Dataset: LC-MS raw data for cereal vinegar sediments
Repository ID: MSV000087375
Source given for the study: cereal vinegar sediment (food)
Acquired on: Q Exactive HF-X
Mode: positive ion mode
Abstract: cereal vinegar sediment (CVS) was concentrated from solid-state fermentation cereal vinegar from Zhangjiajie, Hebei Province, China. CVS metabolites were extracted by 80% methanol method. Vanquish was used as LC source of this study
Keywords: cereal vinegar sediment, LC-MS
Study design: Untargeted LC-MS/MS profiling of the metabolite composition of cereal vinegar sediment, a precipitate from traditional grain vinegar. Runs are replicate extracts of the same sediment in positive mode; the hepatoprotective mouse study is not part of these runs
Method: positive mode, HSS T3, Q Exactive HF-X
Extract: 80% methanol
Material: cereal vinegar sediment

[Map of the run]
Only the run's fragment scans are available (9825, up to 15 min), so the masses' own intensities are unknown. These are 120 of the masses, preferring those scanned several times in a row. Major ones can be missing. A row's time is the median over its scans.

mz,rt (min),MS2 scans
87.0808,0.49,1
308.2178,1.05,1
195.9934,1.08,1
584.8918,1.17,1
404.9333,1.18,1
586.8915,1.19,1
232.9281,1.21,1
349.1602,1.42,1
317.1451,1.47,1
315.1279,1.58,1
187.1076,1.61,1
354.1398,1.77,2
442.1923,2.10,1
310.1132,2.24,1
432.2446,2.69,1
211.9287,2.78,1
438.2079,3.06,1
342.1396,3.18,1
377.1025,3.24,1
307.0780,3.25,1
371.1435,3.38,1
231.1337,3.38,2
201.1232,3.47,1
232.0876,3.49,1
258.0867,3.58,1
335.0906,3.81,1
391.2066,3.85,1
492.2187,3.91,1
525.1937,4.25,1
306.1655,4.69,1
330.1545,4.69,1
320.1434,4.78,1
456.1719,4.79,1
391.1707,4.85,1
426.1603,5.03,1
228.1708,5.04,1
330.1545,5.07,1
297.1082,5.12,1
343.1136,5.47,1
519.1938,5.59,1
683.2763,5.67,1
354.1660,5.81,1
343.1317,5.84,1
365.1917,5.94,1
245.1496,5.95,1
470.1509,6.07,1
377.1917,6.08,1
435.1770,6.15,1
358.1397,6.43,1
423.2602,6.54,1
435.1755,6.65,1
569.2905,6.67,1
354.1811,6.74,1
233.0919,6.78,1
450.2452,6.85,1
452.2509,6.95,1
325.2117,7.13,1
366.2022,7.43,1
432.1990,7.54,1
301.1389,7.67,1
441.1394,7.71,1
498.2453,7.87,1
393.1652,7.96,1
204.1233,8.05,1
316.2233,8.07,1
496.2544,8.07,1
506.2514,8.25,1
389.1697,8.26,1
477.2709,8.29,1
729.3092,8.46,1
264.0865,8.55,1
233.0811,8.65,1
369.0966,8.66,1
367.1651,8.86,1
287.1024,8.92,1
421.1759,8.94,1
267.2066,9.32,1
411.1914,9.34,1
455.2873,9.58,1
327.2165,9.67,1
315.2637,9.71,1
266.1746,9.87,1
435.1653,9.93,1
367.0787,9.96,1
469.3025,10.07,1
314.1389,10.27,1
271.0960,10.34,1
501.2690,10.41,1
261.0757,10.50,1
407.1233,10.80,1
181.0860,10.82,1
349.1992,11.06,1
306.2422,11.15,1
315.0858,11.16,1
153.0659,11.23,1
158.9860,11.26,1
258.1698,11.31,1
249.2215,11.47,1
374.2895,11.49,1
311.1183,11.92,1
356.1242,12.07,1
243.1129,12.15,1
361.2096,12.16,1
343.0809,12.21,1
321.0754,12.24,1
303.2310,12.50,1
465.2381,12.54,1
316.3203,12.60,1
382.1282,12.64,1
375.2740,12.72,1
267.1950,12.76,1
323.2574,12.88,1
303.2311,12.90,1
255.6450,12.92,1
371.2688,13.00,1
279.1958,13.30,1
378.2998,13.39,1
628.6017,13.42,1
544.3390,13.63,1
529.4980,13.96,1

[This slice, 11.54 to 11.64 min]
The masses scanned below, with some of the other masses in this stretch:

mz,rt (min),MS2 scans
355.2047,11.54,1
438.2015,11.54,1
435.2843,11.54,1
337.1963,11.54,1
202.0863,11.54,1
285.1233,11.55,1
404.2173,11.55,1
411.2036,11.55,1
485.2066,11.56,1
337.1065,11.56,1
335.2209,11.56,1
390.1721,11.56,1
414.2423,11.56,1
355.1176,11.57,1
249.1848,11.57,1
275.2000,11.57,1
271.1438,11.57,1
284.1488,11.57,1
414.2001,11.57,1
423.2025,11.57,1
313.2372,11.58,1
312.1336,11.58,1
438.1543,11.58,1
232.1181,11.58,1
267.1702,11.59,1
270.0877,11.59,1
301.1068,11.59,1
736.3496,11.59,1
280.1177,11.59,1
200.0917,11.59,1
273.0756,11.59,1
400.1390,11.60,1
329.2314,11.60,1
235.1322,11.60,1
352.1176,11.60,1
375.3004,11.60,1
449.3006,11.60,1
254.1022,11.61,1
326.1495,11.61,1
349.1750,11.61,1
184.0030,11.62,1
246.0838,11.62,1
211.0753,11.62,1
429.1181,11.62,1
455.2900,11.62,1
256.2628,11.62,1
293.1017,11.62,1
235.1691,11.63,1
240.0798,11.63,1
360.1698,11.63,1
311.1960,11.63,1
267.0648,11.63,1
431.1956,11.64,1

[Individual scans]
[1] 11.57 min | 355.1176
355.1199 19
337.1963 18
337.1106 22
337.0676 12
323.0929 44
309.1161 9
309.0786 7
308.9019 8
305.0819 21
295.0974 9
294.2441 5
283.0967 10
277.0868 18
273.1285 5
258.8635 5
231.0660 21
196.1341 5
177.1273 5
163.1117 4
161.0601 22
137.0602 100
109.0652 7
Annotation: Ion formula C20H19O6+; adduct and structure open.
Assigned peaks: 109.0652 C7H9O+ | 137.0602 C8H9O2+ | 161.0601 C10H9O2+ | 231.0660 C13H11O4+ | 277.0868 C18H13O3+ (C2H6O3 lost) | 283.0967 C17H15O4+ (C3H4O2 lost) | 295.0974 C18H15O4+ (C2H4O2 lost) | 305.0819 C19H13O4+ | 323.0929 C19H15O5+ (CH4O lost) | 355.1199 C20H19O6+ (precursor)

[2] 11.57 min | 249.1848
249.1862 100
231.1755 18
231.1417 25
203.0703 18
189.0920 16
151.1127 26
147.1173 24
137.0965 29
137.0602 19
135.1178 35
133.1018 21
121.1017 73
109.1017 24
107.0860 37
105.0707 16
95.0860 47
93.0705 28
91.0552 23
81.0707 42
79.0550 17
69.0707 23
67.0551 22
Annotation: Neutral losses: H2O to 231.1755. By mass alone: 151.1127 C10H15O+, 147.1173 C11H15+, 137.0965 C9H13O+, 135.1178 C10H15+, 133.1018 C10H13+, 121.1017 C9H13+, 109.1017 C8H13+, 107.0860 C8H11+, 105.0707 C8H9+, 95.0860 C7H11+, 93.0705 C7H9+, 91.0552 C7H7+, 81.0707 C6H9+, 79.0550 C6H7+, 69.0707 C5H9+, 67.0551 C5H7+.

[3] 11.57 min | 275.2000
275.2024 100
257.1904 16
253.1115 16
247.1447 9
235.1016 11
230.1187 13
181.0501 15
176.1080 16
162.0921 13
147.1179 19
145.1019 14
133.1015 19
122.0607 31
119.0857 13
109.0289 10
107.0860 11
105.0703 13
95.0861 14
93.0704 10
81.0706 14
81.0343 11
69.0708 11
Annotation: Neutral losses: H2O to 257.1904. By mass alone: 147.1179 C11H15+, 145.1019 C11H13+, 133.1015 C10H13+, 119.0857 C9H11+, 109.0289 C6H5O2+, 107.0860 C8H11+, 105.0703 C8H9+, 95.0861 C7H11+, 93.0704 C7H9+, 81.0706 C6H9+, 81.0343 C5H5O+, 69.0708 C5H9+.

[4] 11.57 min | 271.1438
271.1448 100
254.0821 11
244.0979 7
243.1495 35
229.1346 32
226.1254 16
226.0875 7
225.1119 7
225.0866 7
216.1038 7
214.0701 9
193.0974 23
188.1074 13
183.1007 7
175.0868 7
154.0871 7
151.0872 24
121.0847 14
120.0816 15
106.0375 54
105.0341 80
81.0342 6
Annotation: Ion formula probably C16H19N2O2+.
Assigned peaks: 81.0342 C5H5O+ | 105.0341 C7H5O+ | 120.0816 C8H10N+ | 151.0872 C8H11N2O+ | 154.0871 C8H12NO2+ | 175.0868 C10H11N2O+ (C6H8O lost) | 188.1074 C12H14NO+ (C4H5NO lost) | 193.0974 C10H13N2O2+ (C6H6 lost) | 216.1038 C13H14NO2+ (C3H5N lost) | 226.0875 C14H12NO2+ (C2H7N lost) | 229.1346 C14H17N2O+ (C2H2O lost) | 243.1495 C15H19N2O+ (CO lost) | 271.1448 C16H19N2O2+ (precursor)

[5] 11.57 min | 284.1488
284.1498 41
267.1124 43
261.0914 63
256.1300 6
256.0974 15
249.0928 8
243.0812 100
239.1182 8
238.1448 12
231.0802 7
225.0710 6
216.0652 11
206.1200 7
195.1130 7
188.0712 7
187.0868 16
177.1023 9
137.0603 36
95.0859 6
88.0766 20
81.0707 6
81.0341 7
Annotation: Neutral losses: CH2O2 to 238.1448. By mass alone: 95.0859 C7H11+, 88.0766 C4H10NO+, 81.0707 C6H9+, 81.0341 C5H5O+.

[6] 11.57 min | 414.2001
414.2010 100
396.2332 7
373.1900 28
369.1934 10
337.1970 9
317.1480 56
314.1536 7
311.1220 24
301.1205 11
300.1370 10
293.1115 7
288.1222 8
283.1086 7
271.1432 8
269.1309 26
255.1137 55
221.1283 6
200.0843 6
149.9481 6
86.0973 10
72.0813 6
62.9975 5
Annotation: By mass alone: 86.0973 C5H12N+, 72.0813 C4H10N+.

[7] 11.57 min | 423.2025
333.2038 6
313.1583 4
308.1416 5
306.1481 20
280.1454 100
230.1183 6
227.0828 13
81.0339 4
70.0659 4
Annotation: [M+H]+ of C23H26N4O4; probably Cc1nc(C(=O)NC(C(=O)N2CCCC2C(=O)O)C(C)C)cc2c1[nH]c1ccccc12 or a near isomer. Likely class: Harmala alkaloids.
Assigned peaks: 70.0659 C4H8N+ | 81.0339 C5H5O+ | 227.0828 C13H11N2O2+ | 230.1183 C14H16NO2+ | 280.1454 C17H18N3O+ | 306.1481 C18H18N4O+• | 308.1416 C18H18N3O2+

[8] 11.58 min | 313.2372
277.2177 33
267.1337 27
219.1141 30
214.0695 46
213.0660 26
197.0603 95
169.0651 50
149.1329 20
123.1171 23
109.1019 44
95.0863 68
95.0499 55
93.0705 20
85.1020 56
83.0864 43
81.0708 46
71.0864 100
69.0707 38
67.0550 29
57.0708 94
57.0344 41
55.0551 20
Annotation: Ion C18H33O4+, likely [M+H]+ of C18H32O4; structure open.
Assigned peaks: 55.0551 C4H7+ | 57.0344 C3H5O+ | 57.0708 C4H9+ | 67.0550 C5H7+ | 69.0707 C5H9+ | 71.0864 C5H11+ | 81.0708 C6H9+ | 83.0864 C6H11+ | 85.1020 C6H13+ | 93.0705 C7H9+ | 95.0499 C6H7O+ | 95.0863 C7H11+ | 109.1019 C8H13+ | 123.1171 C9H15+ | 149.1329 C11H17+ | 277.2177 C18H29O2+ (2 H2O lost)

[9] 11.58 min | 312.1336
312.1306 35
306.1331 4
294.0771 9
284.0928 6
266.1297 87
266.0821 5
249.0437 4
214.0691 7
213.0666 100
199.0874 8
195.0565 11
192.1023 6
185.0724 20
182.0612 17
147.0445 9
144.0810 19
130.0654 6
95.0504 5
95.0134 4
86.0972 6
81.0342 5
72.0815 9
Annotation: Ranked ion formulas (unconfirmed): C17H18N3O3+ 0.72. If right, neutral C17H17N3O3, [M+H]+. Assuming C17H18N3O3+: assigned product ions: 266.1297 C16H16N3O+, 266.0821 C16H12NO3+, 213.0666 C12H9N2O2+, 199.0874 C12H11N2O+, 195.0565 C12H7N2O+, 192.1023 C11H14NO2+, 185.0724 C11H9N2O+, 182.0612 C12H8NO+, 147.0445 C9H7O2+, 144.0810 C10H10N+, 130.0654 C9H8N+, 95.0504 C6H7O+, 95.0134 C5H3O2+, 86.0972 C5H12N+, 81.0342 C5H5O+, 72.0815 C4H10N+. Neutral losses: CH2O2 to 266.1297.

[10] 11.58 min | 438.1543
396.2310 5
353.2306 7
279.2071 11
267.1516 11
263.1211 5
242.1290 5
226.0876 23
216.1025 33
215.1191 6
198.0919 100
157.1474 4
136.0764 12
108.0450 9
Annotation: By mass alone: 136.0764 C8H10NO+, 108.0450 C6H6NO+.

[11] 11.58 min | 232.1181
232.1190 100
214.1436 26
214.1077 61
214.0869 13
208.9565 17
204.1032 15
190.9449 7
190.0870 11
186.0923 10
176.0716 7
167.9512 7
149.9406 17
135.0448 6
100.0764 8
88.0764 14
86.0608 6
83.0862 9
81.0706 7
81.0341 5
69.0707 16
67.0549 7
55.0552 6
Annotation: Ion formula probably C10H18NO5+.

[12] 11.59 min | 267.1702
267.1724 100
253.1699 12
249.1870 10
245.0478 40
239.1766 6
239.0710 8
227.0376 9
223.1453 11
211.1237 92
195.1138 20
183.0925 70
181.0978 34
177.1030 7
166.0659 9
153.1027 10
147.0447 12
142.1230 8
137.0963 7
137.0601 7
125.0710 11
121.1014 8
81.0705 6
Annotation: Ion formula probably C14H23N2O3+.

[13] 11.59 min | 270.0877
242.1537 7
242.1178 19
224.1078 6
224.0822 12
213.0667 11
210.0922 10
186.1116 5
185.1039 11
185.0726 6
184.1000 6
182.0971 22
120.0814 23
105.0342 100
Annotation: Ion formula probably C14H12N3O3+.
Assigned peaks: 105.0342 C7H5O+ | 182.0971 C13H12N+ (CN2O3 lost) | 185.0726 C11H9N2O+ (C3H3NO2 lost) | 213.0667 C12H9N2O2+ (C2H3NO lost) | 224.0822 C13H10N3O+ (CH2O2 lost)

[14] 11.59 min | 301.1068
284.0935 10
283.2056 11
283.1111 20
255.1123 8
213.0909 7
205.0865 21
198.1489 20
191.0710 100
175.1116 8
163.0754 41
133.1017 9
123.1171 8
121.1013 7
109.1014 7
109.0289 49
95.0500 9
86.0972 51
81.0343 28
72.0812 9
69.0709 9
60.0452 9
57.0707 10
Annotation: By mass alone: 133.1017 C10H13+, 123.1171 C9H15+, 121.1013 C9H13+, 109.1014 C8H13+, 109.0289 C6H5O2+, 95.0500 C6H7O+, 86.0972 C5H12N+, 81.0343 C5H5O+, 72.0812 C4H10N+, 60.0452 C2H6NO+, 57.0707 C4H9+.

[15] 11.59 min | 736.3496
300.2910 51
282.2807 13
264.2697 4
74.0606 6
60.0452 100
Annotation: Ranked ion formulas (unconfirmed): C44H50NO9+ 0.10. By mass alone: 74.0606 C3H8NO+, 60.0452 C2H6NO+.

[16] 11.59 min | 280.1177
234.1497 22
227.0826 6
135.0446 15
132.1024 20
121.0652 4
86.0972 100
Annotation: Ion formula probably C14H18NO5+.
Assigned peaks: 86.0972 C5H12N+ | 121.0652 C8H9O+ | 132.1024 C6H14NO2+ | 135.0446 C8H7O2+

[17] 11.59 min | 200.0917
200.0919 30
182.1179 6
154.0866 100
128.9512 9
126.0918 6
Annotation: Ion formula C9H14NO4+; adduct and structure open.
Assigned peaks: 126.0918 C7H12NO+ (C2H2O3 lost) | 154.0866 C8H12NO2+ (CH2O2 lost) | 200.0919 C9H14NO4+ (precursor)

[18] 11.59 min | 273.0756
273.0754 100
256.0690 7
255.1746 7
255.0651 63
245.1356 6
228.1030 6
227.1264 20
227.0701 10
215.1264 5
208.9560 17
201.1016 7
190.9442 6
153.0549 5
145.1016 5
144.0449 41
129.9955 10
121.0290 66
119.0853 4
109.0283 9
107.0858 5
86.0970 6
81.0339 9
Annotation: Ion C15H13O5+, likely [M+H]+ of C15H12O5; structure open.

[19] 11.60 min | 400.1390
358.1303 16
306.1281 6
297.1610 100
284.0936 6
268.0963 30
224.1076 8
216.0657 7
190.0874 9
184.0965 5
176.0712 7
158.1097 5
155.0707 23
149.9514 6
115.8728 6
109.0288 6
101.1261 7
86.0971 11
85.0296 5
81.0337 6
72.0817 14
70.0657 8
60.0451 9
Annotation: Neutral losses: C2H2O to 358.1303. By mass alone: 155.0707 C8H11O3+, 109.0288 C6H5O2+, 86.0971 C5H12N+, 81.0337 C5H5O+, 72.0817 C4H10N+, 70.0657 C4H8N+, 60.0451 C2H6NO+.

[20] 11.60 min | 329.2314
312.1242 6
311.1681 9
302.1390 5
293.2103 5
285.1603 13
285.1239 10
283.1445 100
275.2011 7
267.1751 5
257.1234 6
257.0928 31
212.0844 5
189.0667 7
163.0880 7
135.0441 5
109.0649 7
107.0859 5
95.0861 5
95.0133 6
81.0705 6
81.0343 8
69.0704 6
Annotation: Ion formula probably C18H33O5+. A better scan would help confirm this.

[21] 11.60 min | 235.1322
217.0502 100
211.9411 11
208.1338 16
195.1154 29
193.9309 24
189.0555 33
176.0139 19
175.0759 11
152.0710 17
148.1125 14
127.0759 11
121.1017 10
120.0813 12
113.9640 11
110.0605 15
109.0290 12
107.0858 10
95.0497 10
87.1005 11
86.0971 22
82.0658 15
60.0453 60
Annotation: By mass alone: 127.0759 C7H11O2+, 121.1017 C9H13+, 109.0290 C6H5O2+, 107.0858 C8H11+, 95.0497 C6H7O+, 86.0971 C5H12N+, 82.0658 C5H8N+, 60.0453 C2H6NO+.

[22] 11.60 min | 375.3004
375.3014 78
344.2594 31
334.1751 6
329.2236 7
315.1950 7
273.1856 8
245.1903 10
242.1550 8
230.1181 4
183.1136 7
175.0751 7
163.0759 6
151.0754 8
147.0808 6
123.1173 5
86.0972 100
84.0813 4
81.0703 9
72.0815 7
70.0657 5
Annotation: Ranked ion formulas (unconfirmed): C23H39N2O2+ 0.68. If right, neutral C23H38N2O2, [M+H]+. Assuming C23H39N2O2+: fragment formulas: 344.2594 C22H34NO2+, 273.1856 C18H25O2+, 245.1903 C17H25O+, 183.1136 C9H15N2O2+, 163.0759 C10H11O2+, 151.0754 C9H11O2+, 147.0808 C10H11O+, 123.1173 C9H15+, 86.0972 C5H12N+, 84.0813 C5H10N+, 81.0703 C6H9+, 72.0815 C4H10N+, 70.0657 C4H8N+. Neutral losses: CH5N to 344.2594.

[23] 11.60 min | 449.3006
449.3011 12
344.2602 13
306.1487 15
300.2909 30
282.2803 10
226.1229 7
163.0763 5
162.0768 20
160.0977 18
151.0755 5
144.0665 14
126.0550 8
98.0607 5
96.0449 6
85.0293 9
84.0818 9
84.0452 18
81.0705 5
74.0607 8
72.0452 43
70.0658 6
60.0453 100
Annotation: Ranked ion formulas (unconfirmed): C25H41N2O5+ 0.79. Assuming C25H41N2O5+: fragment formulas: 344.2602 C22H34NO2+, 282.2803 C18H36NO+, 226.1229 C15H16NO+, 163.0763 C10H11O2+, 162.0768 C6H12NO4+, 160.0977 C7H14NO3+, 151.0755 C9H11O2+, 144.0665 C6H10NO3+, 126.0550 C6H8NO2+, 98.0607 C5H8NO+, 96.0449 C5H6NO+, 85.0293 C4H5O2+, 84.0818 C5H10N+, 84.0452 C4H6NO+, 81.0705 C6H9+, 74.0607 C3H8NO+, 72.0452 C3H6NO+, 70.0658 C4H8N+, 60.0453 C2H6NO+.

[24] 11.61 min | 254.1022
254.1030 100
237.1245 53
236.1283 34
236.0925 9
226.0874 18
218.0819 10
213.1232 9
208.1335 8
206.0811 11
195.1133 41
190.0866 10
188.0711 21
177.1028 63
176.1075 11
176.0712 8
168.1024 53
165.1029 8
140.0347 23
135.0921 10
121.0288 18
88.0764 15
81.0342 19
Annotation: Ion formula probably C12H16NO5+. This ion alone may not settle the call.

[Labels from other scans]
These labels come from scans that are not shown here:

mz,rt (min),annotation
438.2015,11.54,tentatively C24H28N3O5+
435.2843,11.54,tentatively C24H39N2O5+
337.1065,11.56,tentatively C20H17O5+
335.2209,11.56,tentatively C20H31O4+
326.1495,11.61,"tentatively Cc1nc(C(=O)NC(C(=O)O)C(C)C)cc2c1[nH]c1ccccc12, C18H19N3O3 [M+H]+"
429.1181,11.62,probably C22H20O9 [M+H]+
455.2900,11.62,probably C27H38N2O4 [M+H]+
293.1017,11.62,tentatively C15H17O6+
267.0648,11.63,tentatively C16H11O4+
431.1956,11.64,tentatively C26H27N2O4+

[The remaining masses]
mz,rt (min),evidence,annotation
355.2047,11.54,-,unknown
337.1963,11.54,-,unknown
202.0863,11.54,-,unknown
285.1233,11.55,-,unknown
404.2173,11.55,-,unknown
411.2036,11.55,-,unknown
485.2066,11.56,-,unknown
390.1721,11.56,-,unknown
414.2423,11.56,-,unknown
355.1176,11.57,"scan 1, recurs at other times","C20H19O6+ (perhaps background, or a peak's tail)"
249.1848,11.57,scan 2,unknown
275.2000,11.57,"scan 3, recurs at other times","unknown (perhaps background, or a peak's tail)"
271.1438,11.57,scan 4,tentatively C16H19N2O2+
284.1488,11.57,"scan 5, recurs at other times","unknown (perhaps background, or a peak's tail)"
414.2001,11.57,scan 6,unknown
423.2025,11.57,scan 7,"likely Cc1nc(C(=O)NC(C(=O)N2CCCC2C(=O)O)C(C)C)cc2c1[nH]c1ccccc12 or an isomer, C23H26N4O4 [M+H]+"
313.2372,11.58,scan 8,probably C18H32O4 [M+H]+
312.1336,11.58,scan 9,unknown
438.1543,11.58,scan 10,unknown
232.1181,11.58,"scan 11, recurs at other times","tentatively C10H18NO5+ (perhaps background, or a peak's tail)"
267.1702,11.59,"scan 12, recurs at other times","tentatively C14H23N2O3+ (perhaps background, or a peak's tail)"
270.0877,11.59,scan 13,tentatively C14H12N3O3+
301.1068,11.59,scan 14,unknown
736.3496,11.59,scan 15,unknown
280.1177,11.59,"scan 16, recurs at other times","tentatively C14H18NO5+ (perhaps background, or a peak's tail)"
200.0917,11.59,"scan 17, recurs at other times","C9H14NO4+ (perhaps background, or a peak's tail)"
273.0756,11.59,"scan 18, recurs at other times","probably C15H12O5 [M+H]+ (perhaps background, or a peak's tail)"
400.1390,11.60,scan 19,unknown
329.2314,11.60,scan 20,tentatively C18H33O5+
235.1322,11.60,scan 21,unknown
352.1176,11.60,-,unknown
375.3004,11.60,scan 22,unknown
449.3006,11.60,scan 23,unknown
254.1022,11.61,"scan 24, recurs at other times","tentatively C12H16NO5+ (perhaps background, or a peak's tail)"
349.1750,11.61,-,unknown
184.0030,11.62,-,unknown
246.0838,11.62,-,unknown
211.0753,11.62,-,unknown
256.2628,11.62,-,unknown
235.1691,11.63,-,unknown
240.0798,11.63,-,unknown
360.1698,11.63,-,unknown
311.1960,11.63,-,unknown